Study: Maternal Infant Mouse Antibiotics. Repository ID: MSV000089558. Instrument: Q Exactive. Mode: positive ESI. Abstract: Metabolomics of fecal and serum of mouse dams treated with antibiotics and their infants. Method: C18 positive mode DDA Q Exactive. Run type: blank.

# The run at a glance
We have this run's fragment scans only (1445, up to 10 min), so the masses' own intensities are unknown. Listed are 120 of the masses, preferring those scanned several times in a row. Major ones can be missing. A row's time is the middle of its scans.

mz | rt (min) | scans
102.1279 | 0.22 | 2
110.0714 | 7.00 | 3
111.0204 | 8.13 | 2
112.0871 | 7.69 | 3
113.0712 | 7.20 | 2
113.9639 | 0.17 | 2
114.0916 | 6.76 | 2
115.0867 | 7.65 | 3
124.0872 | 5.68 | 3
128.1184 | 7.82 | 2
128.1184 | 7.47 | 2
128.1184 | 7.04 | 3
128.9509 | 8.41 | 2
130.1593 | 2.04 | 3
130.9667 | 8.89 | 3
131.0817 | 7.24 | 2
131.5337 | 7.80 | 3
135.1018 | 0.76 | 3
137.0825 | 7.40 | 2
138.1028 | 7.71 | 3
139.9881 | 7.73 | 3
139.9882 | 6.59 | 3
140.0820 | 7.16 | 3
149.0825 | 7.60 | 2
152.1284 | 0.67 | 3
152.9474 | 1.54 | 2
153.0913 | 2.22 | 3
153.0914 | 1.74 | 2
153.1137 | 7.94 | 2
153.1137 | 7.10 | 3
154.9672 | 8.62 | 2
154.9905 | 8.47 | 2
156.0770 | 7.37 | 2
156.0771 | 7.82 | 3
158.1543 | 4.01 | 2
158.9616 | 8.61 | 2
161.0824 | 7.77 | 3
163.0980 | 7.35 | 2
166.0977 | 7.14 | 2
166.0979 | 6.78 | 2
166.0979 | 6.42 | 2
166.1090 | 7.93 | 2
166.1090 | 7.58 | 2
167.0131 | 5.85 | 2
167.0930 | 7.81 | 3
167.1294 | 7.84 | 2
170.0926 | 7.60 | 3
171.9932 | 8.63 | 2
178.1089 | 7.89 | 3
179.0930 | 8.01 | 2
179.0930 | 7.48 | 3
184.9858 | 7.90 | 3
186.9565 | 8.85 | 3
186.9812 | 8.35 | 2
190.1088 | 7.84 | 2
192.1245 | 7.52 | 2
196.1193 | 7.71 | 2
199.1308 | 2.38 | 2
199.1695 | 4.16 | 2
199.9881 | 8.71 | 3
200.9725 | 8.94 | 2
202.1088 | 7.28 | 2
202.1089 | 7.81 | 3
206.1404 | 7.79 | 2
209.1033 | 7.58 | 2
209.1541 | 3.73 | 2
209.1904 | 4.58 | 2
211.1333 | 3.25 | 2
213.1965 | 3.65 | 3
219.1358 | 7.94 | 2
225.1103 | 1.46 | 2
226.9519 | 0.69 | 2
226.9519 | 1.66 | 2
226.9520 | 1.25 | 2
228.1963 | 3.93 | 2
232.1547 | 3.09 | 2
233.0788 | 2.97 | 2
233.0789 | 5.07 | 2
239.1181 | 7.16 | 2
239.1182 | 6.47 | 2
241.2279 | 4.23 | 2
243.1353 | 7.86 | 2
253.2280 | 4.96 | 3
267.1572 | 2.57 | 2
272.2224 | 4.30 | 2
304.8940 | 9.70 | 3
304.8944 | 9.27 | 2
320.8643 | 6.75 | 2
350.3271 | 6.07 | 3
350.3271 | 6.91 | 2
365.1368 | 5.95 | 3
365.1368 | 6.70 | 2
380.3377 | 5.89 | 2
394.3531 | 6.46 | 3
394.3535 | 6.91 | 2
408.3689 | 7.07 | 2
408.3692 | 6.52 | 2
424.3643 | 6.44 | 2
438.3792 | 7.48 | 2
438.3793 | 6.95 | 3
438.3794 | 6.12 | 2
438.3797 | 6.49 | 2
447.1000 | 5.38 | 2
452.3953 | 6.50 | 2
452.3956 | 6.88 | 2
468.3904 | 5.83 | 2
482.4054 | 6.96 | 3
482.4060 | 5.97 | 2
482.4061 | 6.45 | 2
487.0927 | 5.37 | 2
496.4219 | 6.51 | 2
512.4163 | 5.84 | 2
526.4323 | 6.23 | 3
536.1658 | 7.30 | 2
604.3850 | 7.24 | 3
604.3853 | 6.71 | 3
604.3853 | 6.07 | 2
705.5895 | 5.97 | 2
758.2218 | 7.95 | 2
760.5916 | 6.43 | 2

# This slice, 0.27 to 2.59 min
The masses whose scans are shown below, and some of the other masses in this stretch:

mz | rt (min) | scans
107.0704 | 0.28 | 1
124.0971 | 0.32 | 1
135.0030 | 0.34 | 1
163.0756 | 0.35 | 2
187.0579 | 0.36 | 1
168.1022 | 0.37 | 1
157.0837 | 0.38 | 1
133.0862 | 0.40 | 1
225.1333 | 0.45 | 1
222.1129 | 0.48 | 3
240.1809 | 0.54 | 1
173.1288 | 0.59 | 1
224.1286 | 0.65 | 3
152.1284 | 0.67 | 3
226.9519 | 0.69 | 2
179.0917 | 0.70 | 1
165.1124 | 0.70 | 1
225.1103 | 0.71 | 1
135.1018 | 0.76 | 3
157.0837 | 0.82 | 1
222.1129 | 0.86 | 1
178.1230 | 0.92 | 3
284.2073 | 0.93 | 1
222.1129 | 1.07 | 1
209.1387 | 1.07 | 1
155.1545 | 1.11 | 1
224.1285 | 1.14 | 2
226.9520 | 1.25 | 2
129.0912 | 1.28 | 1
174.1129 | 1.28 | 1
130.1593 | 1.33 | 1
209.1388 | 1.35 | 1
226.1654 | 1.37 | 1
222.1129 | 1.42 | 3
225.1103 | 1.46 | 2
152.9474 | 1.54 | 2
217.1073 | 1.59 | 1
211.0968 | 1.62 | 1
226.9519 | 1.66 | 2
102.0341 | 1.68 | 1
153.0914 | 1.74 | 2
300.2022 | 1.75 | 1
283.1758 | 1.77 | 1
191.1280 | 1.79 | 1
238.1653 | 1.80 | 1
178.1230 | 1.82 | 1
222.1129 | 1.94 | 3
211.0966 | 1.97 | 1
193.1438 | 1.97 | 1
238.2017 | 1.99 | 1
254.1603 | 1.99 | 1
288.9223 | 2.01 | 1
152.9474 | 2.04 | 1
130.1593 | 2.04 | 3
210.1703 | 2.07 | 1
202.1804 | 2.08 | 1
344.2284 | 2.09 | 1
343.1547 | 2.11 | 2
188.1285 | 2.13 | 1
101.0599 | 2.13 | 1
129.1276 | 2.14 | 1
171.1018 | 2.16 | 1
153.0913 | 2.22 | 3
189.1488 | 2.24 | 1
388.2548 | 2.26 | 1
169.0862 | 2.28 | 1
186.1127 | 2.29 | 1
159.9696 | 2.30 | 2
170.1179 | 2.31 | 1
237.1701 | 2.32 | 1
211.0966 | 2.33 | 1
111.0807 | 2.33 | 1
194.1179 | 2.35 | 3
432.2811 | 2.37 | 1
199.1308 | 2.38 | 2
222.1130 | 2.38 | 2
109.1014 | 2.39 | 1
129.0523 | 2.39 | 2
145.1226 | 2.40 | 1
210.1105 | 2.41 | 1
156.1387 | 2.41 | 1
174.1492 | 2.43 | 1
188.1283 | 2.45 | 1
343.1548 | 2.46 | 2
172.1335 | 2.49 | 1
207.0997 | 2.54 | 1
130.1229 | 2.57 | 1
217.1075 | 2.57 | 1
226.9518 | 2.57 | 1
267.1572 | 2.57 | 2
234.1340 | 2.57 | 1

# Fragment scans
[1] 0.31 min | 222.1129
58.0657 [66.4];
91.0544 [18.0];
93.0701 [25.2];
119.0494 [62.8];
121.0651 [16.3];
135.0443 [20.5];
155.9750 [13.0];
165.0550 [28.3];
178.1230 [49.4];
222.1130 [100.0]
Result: The ion is C12H16NO3+. (p = 1.00).
Annotated peaks:
  m/z 58.0657 C3H8N+
  m/z 91.0544 C7H7+
  m/z 93.0701 C7H9+
  m/z 119.0494 C8H7O+
  m/z 121.0651 C8H9O+
  m/z 135.0443 C8H7O2+
  m/z 165.0550 C9H9O3+
  m/z 178.1230 C11H16NO+
  m/z 222.1130 C12H16NO3+ precursor

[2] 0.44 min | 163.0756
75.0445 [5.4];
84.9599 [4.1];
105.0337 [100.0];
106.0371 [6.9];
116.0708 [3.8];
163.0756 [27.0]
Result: The ion is C10H11O2+. (p = 1.00).
Annotated peaks:
  m/z 75.0445 C3H7O2+
  m/z 105.0337 C7H5O+
  m/z 163.0756 C10H11O2+ precursor
Possible structures for C10H10O2 [M+H]+ (probability):
  Benzoylacetone, CC(=O)CC(=O)c1ccccc1 (0.29)
  Allyl benzoate, C=CCOC(=O)c1ccccc1 (0.10)
  not listed (0.61)

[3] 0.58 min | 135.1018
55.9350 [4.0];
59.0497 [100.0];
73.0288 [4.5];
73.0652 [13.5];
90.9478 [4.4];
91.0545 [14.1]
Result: C6H15O3+; most likely C6H14O3 as [M+H]+. No structure assigned. (p = 0.98).
Annotated peaks:
  m/z 59.0497 C3H7O+
  m/z 73.0288 C3H5O2+
  m/z 73.0652 C4H9O+
Possible structures for C6H14O3 [M+H]+ (probability):
  Diglyme, COCCOCCOC (0.44)
  poly(propylene glycol) macromolecule, CC(O)COC(C)CO (0.04)
  not listed (0.52)

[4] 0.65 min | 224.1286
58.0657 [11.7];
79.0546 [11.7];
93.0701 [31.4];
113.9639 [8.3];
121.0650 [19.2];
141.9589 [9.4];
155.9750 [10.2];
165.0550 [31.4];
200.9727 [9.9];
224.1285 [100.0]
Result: The ion is C12H18NO3+. (p = 1.00).
Annotated peaks:
  m/z 58.0657 C3H8N+
  m/z 79.0546 C6H7+
  m/z 93.0701 C7H9+
  m/z 121.0650 C8H9O+
  m/z 165.0550 C9H9O3+
  m/z 224.1285 C12H18NO3+ precursor

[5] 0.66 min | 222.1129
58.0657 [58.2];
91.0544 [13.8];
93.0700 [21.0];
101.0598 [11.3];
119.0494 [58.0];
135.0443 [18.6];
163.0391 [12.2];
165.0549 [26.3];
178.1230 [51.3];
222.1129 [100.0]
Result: The ion is C12H16NO3+. (p = 1.00).
Annotated peaks:
  m/z 58.0657 C3H8N+
  m/z 91.0544 C7H7+
  m/z 93.0700 C7H9+
  m/z 101.0598 C5H9O2+
  m/z 119.0494 C8H7O+
  m/z 135.0443 C8H7O2+
  m/z 163.0391 C9H7O3+
  m/z 165.0549 C9H9O3+
  m/z 178.1230 C11H16NO+
  m/z 222.1129 C12H16NO3+ precursor

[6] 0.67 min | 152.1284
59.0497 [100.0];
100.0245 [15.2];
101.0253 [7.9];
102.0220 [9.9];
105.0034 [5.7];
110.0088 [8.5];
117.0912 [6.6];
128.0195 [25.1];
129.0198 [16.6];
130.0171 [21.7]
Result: C6H18NO3+; most likely C6H14O3 as [M+NH4]+. No structure assigned. (p = 0.92).
Annotated peaks:
  m/z 59.0497 C3H7O+
  m/z 117.0912 C6H13O2+
Possible structures for C6H14O3 [M+NH4]+ (probability):
  2-(2-Ethoxyethoxy)ethanol, CCOCCOCCO (0.19)
  Diglyme, COCCOCCOC (0.05)
  not listed (0.76)

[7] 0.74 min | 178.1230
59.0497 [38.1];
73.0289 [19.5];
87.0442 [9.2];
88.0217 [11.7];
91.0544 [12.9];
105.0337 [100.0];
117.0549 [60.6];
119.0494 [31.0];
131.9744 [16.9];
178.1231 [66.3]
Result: The ion is C11H16NO+. (p = 0.99).
Annotated peaks:
  m/z 59.0497 C3H7O+
  m/z 91.0544 C7H7+
  m/z 105.0337 C7H5O+
  m/z 119.0494 C8H7O+
  m/z 178.1231 C11H16NO+ precursor

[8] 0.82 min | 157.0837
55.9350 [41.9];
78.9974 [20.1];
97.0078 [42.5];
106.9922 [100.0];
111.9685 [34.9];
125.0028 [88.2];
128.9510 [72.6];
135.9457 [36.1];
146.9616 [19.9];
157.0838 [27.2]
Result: This mass peaks at the same time as that of scan 3, and the two masses fit one molecule, C6H14O3, as [M+H]+ there and [M+Na]+ here. The ion is then C6H14NaO3+.

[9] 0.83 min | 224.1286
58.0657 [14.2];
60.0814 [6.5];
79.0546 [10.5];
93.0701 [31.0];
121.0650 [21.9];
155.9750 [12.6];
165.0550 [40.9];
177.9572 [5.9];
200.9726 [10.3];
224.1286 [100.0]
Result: The ion is C12H18NO3+. (p = 1.00).
Annotated peaks:
  m/z 58.0657 C3H8N+
  m/z 60.0814 C3H10N+
  m/z 79.0546 C6H7+
  m/z 93.0701 C7H9+
  m/z 121.0650 C8H9O+
  m/z 165.0550 C9H9O3+
  m/z 224.1286 C12H18NO3+ precursor

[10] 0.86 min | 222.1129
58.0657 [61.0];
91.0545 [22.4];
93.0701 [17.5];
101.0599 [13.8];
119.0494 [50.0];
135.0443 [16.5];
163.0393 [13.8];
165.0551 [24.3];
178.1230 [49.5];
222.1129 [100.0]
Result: The ion is C12H16NO3+. (p = 1.00).
Annotated peaks:
  m/z 58.0657 C3H8N+
  m/z 91.0545 C7H7+
  m/z 93.0701 C7H9+
  m/z 101.0599 C5H9O2+
  m/z 119.0494 C8H7O+
  m/z 135.0443 C8H7O2+
  m/z 163.0393 C9H7O3+
  m/z 165.0551 C9H9O3+
  m/z 178.1230 C11H16NO+
  m/z 222.1129 C12H16NO3+ precursor

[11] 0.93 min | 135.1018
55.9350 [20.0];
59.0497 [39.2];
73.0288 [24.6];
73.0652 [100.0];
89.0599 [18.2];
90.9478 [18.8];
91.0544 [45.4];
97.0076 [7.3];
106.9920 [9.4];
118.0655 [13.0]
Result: C6H15O3+; most likely C6H14O3 as [M+H]+. No structure assigned. (p = 0.97).
Annotated peaks:
  m/z 59.0497 C3H7O+
  m/z 73.0288 C3H5O2+
  m/z 73.0652 C4H9O+
  m/z 89.0599 C4H9O2+

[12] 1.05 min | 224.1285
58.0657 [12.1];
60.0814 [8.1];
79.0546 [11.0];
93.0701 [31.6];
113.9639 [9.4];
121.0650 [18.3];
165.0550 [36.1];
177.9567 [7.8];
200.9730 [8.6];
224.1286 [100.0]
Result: The ion is C12H18NO3+. (p = 1.00).
Annotated peaks:
  m/z 58.0657 C3H8N+
  m/z 60.0814 C3H10N+
  m/z 79.0546 C6H7+
  m/z 93.0701 C7H9+
  m/z 121.0650 C8H9O+
  m/z 165.0550 C9H9O3+
  m/z 224.1286 C12H18NO3+ precursor

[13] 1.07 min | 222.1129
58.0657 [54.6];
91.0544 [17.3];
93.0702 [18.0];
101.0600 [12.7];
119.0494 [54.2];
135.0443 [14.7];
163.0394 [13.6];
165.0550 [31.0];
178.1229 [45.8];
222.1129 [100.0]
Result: The ion is C12H16NO3+. (p = 1.00).
Annotated peaks:
  m/z 58.0657 C3H8N+
  m/z 91.0544 C7H7+
  m/z 93.0702 C7H9+
  m/z 101.0600 C5H9O2+
  m/z 119.0494 C8H7O+
  m/z 135.0443 C8H7O2+
  m/z 163.0394 C9H7O3+
  m/z 165.0550 C9H9O3+
  m/z 178.1229 C11H16NO+
  m/z 222.1129 C12H16NO3+ precursor

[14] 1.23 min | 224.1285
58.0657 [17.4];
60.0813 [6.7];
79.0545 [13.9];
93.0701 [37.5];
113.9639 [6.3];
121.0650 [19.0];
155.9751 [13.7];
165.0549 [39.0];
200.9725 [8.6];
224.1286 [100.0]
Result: The ion is C12H18NO3+. (p = 1.00).
Annotated peaks:
  m/z 58.0657 C3H8N+
  m/z 60.0813 C3H10N+
  m/z 79.0545 C6H7+
  m/z 93.0701 C7H9+
  m/z 121.0650 C8H9O+
  m/z 165.0549 C9H9O3+
  m/z 224.1286 C12H18NO3+ precursor

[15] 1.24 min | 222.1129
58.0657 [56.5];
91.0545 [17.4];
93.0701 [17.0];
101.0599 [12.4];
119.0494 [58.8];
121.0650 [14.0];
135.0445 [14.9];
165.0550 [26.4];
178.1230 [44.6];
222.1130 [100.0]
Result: The ion is C12H16NO3+. (p = 1.00).
Annotated peaks:
  m/z 58.0657 C3H8N+
  m/z 91.0545 C7H7+
  m/z 93.0701 C7H9+
  m/z 101.0599 C5H9O2+
  m/z 119.0494 C8H7O+
  m/z 121.0650 C8H9O+
  m/z 135.0445 C8H7O2+
  m/z 165.0550 C9H9O3+
  m/z 178.1230 C11H16NO+
  m/z 222.1130 C12H16NO3+ precursor

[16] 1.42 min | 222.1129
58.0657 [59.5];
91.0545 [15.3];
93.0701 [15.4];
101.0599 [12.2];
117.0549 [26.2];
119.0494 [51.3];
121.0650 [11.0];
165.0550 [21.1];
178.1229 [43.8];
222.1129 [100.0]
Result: The ion is C12H16NO3+. (p = 1.00).
Annotated peaks:
  m/z 58.0657 C3H8N+
  m/z 91.0545 C7H7+
  m/z 93.0701 C7H9+
  m/z 101.0599 C5H9O2+
  m/z 117.0549 C5H9O3+
  m/z 119.0494 C8H7O+
  m/z 121.0650 C8H9O+
  m/z 165.0550 C9H9O3+
  m/z 178.1229 C11H16NO+
  m/z 222.1129 C12H16NO3+ precursor

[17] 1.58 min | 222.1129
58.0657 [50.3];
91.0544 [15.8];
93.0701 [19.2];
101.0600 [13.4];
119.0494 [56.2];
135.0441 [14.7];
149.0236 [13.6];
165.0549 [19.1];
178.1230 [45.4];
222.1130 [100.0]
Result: The ion is C12H16NO3+. (p = 1.00).
Annotated peaks:
  m/z 58.0657 C3H8N+
  m/z 91.0544 C7H7+
  m/z 93.0701 C7H9+
  m/z 101.0600 C5H9O2+
  m/z 119.0494 C8H7O+
  m/z 135.0441 C8H7O2+
  m/z 149.0236 C8H5O3+
  m/z 165.0549 C9H9O3+
  m/z 178.1230 C11H16NO+
  m/z 222.1130 C12H16NO3+ precursor

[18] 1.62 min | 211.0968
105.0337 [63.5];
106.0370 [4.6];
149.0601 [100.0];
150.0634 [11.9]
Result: C11H15O4+; most likely C11H14O4 as [M+H]+. No structure assigned. (p = 1.00).
Annotated peaks:
  m/z 105.0337 C7H5O+
  m/z 149.0601 C9H9O2+
Possible structures for C11H14O4 [M+H]+ (probability):
  2-(2-Hydroxyethoxy)ethyl benzoate, O=C(OCCOCCO)c1ccccc1 (0.57)
  not listed (0.43)

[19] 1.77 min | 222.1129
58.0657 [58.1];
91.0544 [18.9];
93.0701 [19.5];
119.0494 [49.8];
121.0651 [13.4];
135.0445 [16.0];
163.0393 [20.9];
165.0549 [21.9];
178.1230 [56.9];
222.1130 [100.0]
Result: The ion is C12H16NO3+. (p = 1.00).
Annotated peaks:
  m/z 58.0657 C3H8N+
  m/z 91.0544 C7H7+
  m/z 93.0701 C7H9+
  m/z 119.0494 C8H7O+
  m/z 121.0651 C8H9O+
  m/z 135.0445 C8H7O2+
  m/z 163.0393 C9H7O3+
  m/z 165.0549 C9H9O3+
  m/z 178.1230 C11H16NO+
  m/z 222.1130 C12H16NO3+ precursor

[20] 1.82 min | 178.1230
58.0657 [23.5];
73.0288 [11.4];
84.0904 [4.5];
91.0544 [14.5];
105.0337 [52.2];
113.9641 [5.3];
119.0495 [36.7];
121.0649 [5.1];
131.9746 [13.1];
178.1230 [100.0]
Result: The ion is C11H16NO+. (p = 1.00).
Annotated peaks:
  m/z 58.0657 C3H8N+
  m/z 91.0544 C7H7+
  m/z 105.0337 C7H5O+
  m/z 119.0495 C8H7O+
  m/z 121.0649 C8H9O+
  m/z 178.1230 C11H16NO+ precursor

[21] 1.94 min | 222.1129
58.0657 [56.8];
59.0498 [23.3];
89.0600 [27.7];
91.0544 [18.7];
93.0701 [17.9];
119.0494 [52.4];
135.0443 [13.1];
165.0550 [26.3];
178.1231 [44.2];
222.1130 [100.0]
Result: The ion is C12H16NO3+. (p = 1.00).
Annotated peaks:
  m/z 58.0657 C3H8N+
  m/z 59.0498 C3H7O+
  m/z 91.0544 C7H7+
  m/z 93.0701 C7H9+
  m/z 119.0494 C8H7O+
  m/z 135.0443 C8H7O2+
  m/z 165.0550 C9H9O3+
  m/z 178.1231 C11H16NO+
  m/z 222.1130 C12H16NO3+ precursor

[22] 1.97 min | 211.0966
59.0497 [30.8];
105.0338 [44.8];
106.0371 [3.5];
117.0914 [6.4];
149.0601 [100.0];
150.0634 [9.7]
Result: C11H15O4+; most likely C11H14O4 as [M+H]+. No structure assigned. (p = 0.96).
Annotated peaks:
  m/z 59.0497 C3H7O+
  m/z 105.0338 C7H5O+
  m/z 149.0601 C9H9O2+
Possible structures for C11H14O4 [M+H]+ (probability):
  2-(2-Hydroxyethoxy)ethyl benzoate, O=C(OCCOCCO)c1ccccc1 (0.55)
  not listed (0.45)

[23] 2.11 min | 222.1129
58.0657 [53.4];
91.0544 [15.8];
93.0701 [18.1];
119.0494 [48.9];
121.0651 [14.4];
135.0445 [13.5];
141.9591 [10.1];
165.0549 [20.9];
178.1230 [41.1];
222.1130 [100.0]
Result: The ion is C12H16NO3+. (p = 1.00).
Annotated peaks:
  m/z 58.0657 C3H8N+
  m/z 91.0544 C7H7+
  m/z 93.0701 C7H9+
  m/z 119.0494 C8H7O+
  m/z 121.0651 C8H9O+
  m/z 135.0445 C8H7O2+
  m/z 165.0549 C9H9O3+
  m/z 178.1230 C11H16NO+
  m/z 222.1130 C12H16NO3+ precursor

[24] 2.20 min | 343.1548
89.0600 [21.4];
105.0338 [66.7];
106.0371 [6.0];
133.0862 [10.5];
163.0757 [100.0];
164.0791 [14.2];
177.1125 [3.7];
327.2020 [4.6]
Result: The ion is C20H23O5+. (p = 1.00).
Annotated peaks:
  m/z 105.0338 C7H5O+
  m/z 163.0757 C10H11O2+

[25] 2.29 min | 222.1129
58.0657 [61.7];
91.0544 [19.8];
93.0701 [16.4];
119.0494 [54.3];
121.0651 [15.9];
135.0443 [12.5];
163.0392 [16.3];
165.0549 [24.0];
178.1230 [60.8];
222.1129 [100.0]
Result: The ion is C12H16NO3+. (p = 1.00).
Annotated peaks:
  m/z 58.0657 C3H8N+
  m/z 91.0544 C7H7+
  m/z 93.0701 C7H9+
  m/z 119.0494 C8H7O+
  m/z 121.0651 C8H9O+
  m/z 135.0443 C8H7O2+
  m/z 163.0392 C9H7O3+
  m/z 165.0549 C9H9O3+
  m/z 178.1230 C11H16NO+
  m/z 222.1129 C12H16NO3+ precursor

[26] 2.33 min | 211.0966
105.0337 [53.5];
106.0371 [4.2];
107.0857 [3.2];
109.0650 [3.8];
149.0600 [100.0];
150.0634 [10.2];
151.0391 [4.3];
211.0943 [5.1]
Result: C11H15O4+; most likely C11H14O4 as [M+H]+. No structure assigned. (p = 0.98). Class: Benzene and substituted derivatives.
Annotated peaks:
  m/z 105.0337 C7H5O+
  m/z 149.0600 C9H9O2+
  m/z 151.0391 C8H7O3+
Possible structures for C11H14O4 [M+H]+ (probability):
  2-(2-Hydroxyethoxy)ethyl benzoate, O=C(OCCOCCO)c1ccccc1 (0.56)
  not listed (0.44)

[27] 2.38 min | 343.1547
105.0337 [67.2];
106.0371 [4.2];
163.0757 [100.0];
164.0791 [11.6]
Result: The ion is C20H23O5+. (p = 1.00).
Annotated peaks:
  m/z 105.0337 C7H5O+
  m/z 163.0757 C10H11O2+

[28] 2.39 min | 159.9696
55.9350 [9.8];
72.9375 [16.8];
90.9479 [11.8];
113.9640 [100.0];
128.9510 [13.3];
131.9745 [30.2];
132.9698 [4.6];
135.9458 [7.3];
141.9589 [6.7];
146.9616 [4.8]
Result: Reads as inorganic or metal-containing ion. (p = 0.80)

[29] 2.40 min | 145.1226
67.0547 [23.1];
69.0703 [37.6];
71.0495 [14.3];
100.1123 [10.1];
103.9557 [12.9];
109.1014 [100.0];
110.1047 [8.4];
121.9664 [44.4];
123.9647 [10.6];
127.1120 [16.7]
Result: C8H17O2+; most likely C8H16O2 as [M+H]+. No structure assigned. (p = 0.89).
Annotated peaks:
  m/z 67.0547 C5H7+
  m/z 69.0703 C5H9+
  m/z 71.0495 C4H7O+
  m/z 109.1014 C8H13+
  m/z 127.1120 C8H15O+

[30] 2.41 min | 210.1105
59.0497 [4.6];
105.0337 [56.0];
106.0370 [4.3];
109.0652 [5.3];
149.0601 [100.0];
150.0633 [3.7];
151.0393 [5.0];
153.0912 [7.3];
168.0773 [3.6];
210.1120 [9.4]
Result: The ion is C9H17NNaO3+. This ion alone may not settle the call. Some main peaks are unassigned, so the spectrum may be mixed.

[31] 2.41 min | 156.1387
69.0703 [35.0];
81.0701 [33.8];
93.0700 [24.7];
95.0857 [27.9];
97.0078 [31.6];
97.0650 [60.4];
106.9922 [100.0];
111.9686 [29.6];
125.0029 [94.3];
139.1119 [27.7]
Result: The ion is C9H18NO+. (p = 0.94).
Annotated peaks:
  m/z 69.0703 C5H9+
  m/z 81.0701 C6H9+
  m/z 93.0700 C7H9+
  m/z 95.0857 C7H11+
  m/z 97.0650 C6H9O+
  m/z 139.1119 C9H15O+

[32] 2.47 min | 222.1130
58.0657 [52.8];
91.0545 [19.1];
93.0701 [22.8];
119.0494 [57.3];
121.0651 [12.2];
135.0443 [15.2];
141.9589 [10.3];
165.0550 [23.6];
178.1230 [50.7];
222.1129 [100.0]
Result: The ion is C12H16NO3+. (p = 1.00).
Annotated peaks:
  m/z 58.0657 C3H8N+
  m/z 91.0545 C7H7+
  m/z 93.0701 C7H9+
  m/z 119.0494 C8H7O+
  m/z 121.0651 C8H9O+
  m/z 135.0443 C8H7O2+
  m/z 165.0550 C9H9O3+
  m/z 178.1230 C11H16NO+
  m/z 222.1129 C12H16NO3+ precursor

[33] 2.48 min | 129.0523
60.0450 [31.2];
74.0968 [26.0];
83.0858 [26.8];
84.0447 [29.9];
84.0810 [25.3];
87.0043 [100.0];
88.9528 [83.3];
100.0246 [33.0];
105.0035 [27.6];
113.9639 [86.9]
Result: Losses from the precursor: C3H6 to 87.0043. Small ions: 84.0447 C4H6NO+, 60.0450 C2H6NO+.

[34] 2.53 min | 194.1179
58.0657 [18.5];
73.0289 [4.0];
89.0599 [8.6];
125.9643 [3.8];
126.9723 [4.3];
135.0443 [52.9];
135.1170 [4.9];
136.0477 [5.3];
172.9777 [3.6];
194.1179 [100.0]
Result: Ion formula probably C11H16NO2+. (p = 0.66).
Annotated peaks:
  m/z 58.0657 C3H8N+
  m/z 73.0289 C3H5O2+
  m/z 135.0443 C8H7O2+
  m/z 135.1170 C10H15+
  m/z 194.1179 C11H16NO2+ precursor
Possible structures for C11H16NO2 [M]+ (probability):
  (3-carboxyphenyl)methyl-trimethylazanium, C[N+](C)(C)Cc1cccc(C(=O)O)c1 (0.37)
  (4-carboxyphenyl)methyl-trimethylazanium, C[N+](C)(C)Cc1ccc(C(=O)O)cc1 (0.05)
  not listed (0.58)

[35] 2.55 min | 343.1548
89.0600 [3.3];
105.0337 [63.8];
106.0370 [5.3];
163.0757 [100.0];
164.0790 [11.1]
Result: Tentatively Di(propylene glycol) dibenzoate, CC(COCC(C)OC(=O)c1ccccc1)OC(=O)c1ccccc1 (C20H22O5, [M+H]+). (p = 0.61).
Annotated peaks:
  m/z 105.0337 C7H5O+
  m/z 163.0757 C10H11O2+
Possible structures for C20H22O5 [M+H]+ (probability):
  Di(propylene glycol) dibenzoate, CC(COCC(C)OC(=O)c1ccccc1)OC(=O)c1ccccc1 (0.61)
  2-(2-benzoyloxypropoxy)propyl benzoate, CC(COC(=O)c1ccccc1)OCC(C)OC(=O)c1ccccc1 (0.11)
  3-(3-benzoyloxypropoxy)propyl benzoate, O=C(OCCCOCCCOC(=O)c1ccccc1)c1ccccc1 (0.10)
  2-(1-benzoyloxypropan-2-yloxy)propyl benzoate, CC(COC(=O)c1ccccc1)OC(C)COC(=O)c1ccccc1 (0.09)
  not listed (0.09)

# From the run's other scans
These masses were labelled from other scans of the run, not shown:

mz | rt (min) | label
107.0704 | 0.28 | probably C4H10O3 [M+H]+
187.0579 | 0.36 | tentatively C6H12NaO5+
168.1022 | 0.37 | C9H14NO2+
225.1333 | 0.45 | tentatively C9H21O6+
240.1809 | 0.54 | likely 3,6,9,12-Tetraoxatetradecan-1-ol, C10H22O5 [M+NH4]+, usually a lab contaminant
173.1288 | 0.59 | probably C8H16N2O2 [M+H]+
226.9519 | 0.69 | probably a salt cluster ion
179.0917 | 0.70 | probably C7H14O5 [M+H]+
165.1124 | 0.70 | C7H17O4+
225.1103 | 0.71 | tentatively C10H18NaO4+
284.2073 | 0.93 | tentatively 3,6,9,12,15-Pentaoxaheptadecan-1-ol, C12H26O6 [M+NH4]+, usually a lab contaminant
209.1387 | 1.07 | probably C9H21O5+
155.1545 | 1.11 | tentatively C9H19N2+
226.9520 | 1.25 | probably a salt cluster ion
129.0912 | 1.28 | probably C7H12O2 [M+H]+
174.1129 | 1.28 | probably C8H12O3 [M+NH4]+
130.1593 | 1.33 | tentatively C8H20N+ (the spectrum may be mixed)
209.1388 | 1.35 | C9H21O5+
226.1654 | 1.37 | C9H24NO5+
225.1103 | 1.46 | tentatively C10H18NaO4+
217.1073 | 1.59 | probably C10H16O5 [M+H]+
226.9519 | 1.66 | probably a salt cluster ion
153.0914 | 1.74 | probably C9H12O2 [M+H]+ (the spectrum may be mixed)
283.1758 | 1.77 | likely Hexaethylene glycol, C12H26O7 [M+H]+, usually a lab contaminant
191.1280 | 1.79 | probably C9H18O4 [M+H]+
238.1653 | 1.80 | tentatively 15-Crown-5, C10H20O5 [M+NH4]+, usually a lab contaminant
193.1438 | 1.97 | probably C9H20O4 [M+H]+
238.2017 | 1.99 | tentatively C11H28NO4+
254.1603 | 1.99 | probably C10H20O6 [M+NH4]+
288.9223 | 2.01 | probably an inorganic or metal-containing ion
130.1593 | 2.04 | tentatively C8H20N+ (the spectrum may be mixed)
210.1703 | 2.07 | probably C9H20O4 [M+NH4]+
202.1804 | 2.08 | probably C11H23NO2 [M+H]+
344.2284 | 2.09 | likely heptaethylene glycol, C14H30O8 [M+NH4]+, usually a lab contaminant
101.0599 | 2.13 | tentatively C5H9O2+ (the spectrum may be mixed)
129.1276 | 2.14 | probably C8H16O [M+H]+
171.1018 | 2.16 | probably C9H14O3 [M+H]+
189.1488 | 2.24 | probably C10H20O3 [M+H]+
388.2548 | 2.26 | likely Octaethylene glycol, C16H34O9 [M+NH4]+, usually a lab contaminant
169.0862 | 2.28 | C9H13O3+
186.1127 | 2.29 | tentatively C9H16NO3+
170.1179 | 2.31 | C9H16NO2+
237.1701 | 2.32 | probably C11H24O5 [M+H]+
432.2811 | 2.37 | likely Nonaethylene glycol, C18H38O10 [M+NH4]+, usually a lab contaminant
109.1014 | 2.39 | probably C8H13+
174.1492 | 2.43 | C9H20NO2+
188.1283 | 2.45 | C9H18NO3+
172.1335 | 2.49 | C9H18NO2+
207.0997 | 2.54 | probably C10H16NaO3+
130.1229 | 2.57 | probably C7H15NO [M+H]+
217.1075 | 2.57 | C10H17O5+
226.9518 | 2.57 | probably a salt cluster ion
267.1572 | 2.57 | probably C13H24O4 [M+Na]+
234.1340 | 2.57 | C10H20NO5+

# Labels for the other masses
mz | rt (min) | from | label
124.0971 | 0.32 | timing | probably [M+NH4]+ of the molecule that gives 107.0704 (C4H10O3)
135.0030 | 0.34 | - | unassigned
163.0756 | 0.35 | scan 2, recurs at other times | C10H11O2+ (perhaps background, or a peak's tail)
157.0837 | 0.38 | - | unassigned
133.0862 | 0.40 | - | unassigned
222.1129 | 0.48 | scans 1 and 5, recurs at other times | C12H16NO3+ (perhaps background, or a peak's tail)
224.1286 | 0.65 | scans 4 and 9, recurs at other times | C12H18NO3+ (perhaps background, or a peak's tail)
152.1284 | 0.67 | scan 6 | probably C6H14O3 [M+NH4]+
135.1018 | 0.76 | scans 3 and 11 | probably C6H14O3 [M+H]+
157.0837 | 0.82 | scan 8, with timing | probably [M+Na]+ of the molecule that gives 135.1018 (C6H14O3)
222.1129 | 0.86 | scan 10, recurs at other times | C12H16NO3+ (perhaps background, or a peak's tail)
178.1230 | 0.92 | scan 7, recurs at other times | C11H16NO+ (perhaps background, or a peak's tail)
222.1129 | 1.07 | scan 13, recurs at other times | C12H16NO3+ (perhaps background, or a peak's tail)
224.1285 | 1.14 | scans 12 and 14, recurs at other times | C12H18NO3+ (perhaps background, or a peak's tail)
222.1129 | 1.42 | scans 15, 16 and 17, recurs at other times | C12H16NO3+ (perhaps background, or a peak's tail)
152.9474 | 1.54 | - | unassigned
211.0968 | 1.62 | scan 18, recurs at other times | probably C11H14O4 [M+H]+ (perhaps background, or a peak's tail)
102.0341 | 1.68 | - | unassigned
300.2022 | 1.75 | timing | probably [M+NH4]+ of the molecule that gives 283.1758 (likely Hexaethylene glycol), usually a lab contaminant
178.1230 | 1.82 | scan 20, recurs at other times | C11H16NO+ (perhaps background, or a peak's tail)
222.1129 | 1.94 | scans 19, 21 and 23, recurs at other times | C12H16NO3+ (perhaps background, or a peak's tail)
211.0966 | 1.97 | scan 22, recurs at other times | probably C11H14O4 [M+H]+ (perhaps background, or a peak's tail)
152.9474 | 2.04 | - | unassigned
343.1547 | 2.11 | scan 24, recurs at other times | C20H23O5+ (perhaps background, or a peak's tail)
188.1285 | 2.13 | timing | probably [M+NH4]+ of the molecule that gives 171.1018 (C9H14O3)
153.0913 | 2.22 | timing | probably [M+H-H2O]+ of the molecule that gives 171.1018 (C9H14O3)
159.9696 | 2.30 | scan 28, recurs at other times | probably an inorganic or metal-containing ion (perhaps background, or a peak's tail)
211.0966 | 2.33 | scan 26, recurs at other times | probably C11H14O4 [M+H]+ (perhaps background, or a peak's tail)
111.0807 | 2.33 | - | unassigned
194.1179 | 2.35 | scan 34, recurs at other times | tentatively C11H16NO2+ (perhaps background, or a peak's tail)
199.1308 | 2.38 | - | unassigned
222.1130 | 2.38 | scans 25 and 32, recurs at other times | C12H16NO3+ (perhaps background, or a peak's tail)
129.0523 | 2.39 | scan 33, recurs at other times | unassigned (perhaps background, or a peak's tail)
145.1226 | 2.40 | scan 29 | probably C8H16O2 [M+H]+
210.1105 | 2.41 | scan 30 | probably C9H17NNaO3+ (the spectrum may be mixed)
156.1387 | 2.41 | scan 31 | C9H18NO+
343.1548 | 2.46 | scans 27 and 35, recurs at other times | tentatively Di(propylene glycol) dibenzoate, C20H22O5 [M+H]+, usually a lab contaminant (perhaps background, or a peak's tail)

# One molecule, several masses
- At 0.28 min, 2 masses probably come from one molecule, C4H10O3: 107.0704 [M+H]+ and 124.0971 [M+NH4]+.
- At 0.76 min, 2 masses probably come from one molecule, C6H14O3: 135.1018 [M+H]+ and 157.0837 [M+Na]+.
- At 1.77 min, 2 masses probably come from one molecule, likely Hexaethylene glycol (C12H26O7), usually a lab contaminant: 283.1758 [M+H]+ and 300.2022 [M+NH4]+.
- At 2.16 min, 3 masses probably come from one molecule, C9H14O3: 171.1018 [M+H]+, 188.1285 [M+NH4]+ and 153.0913 [M+H-H2O]+.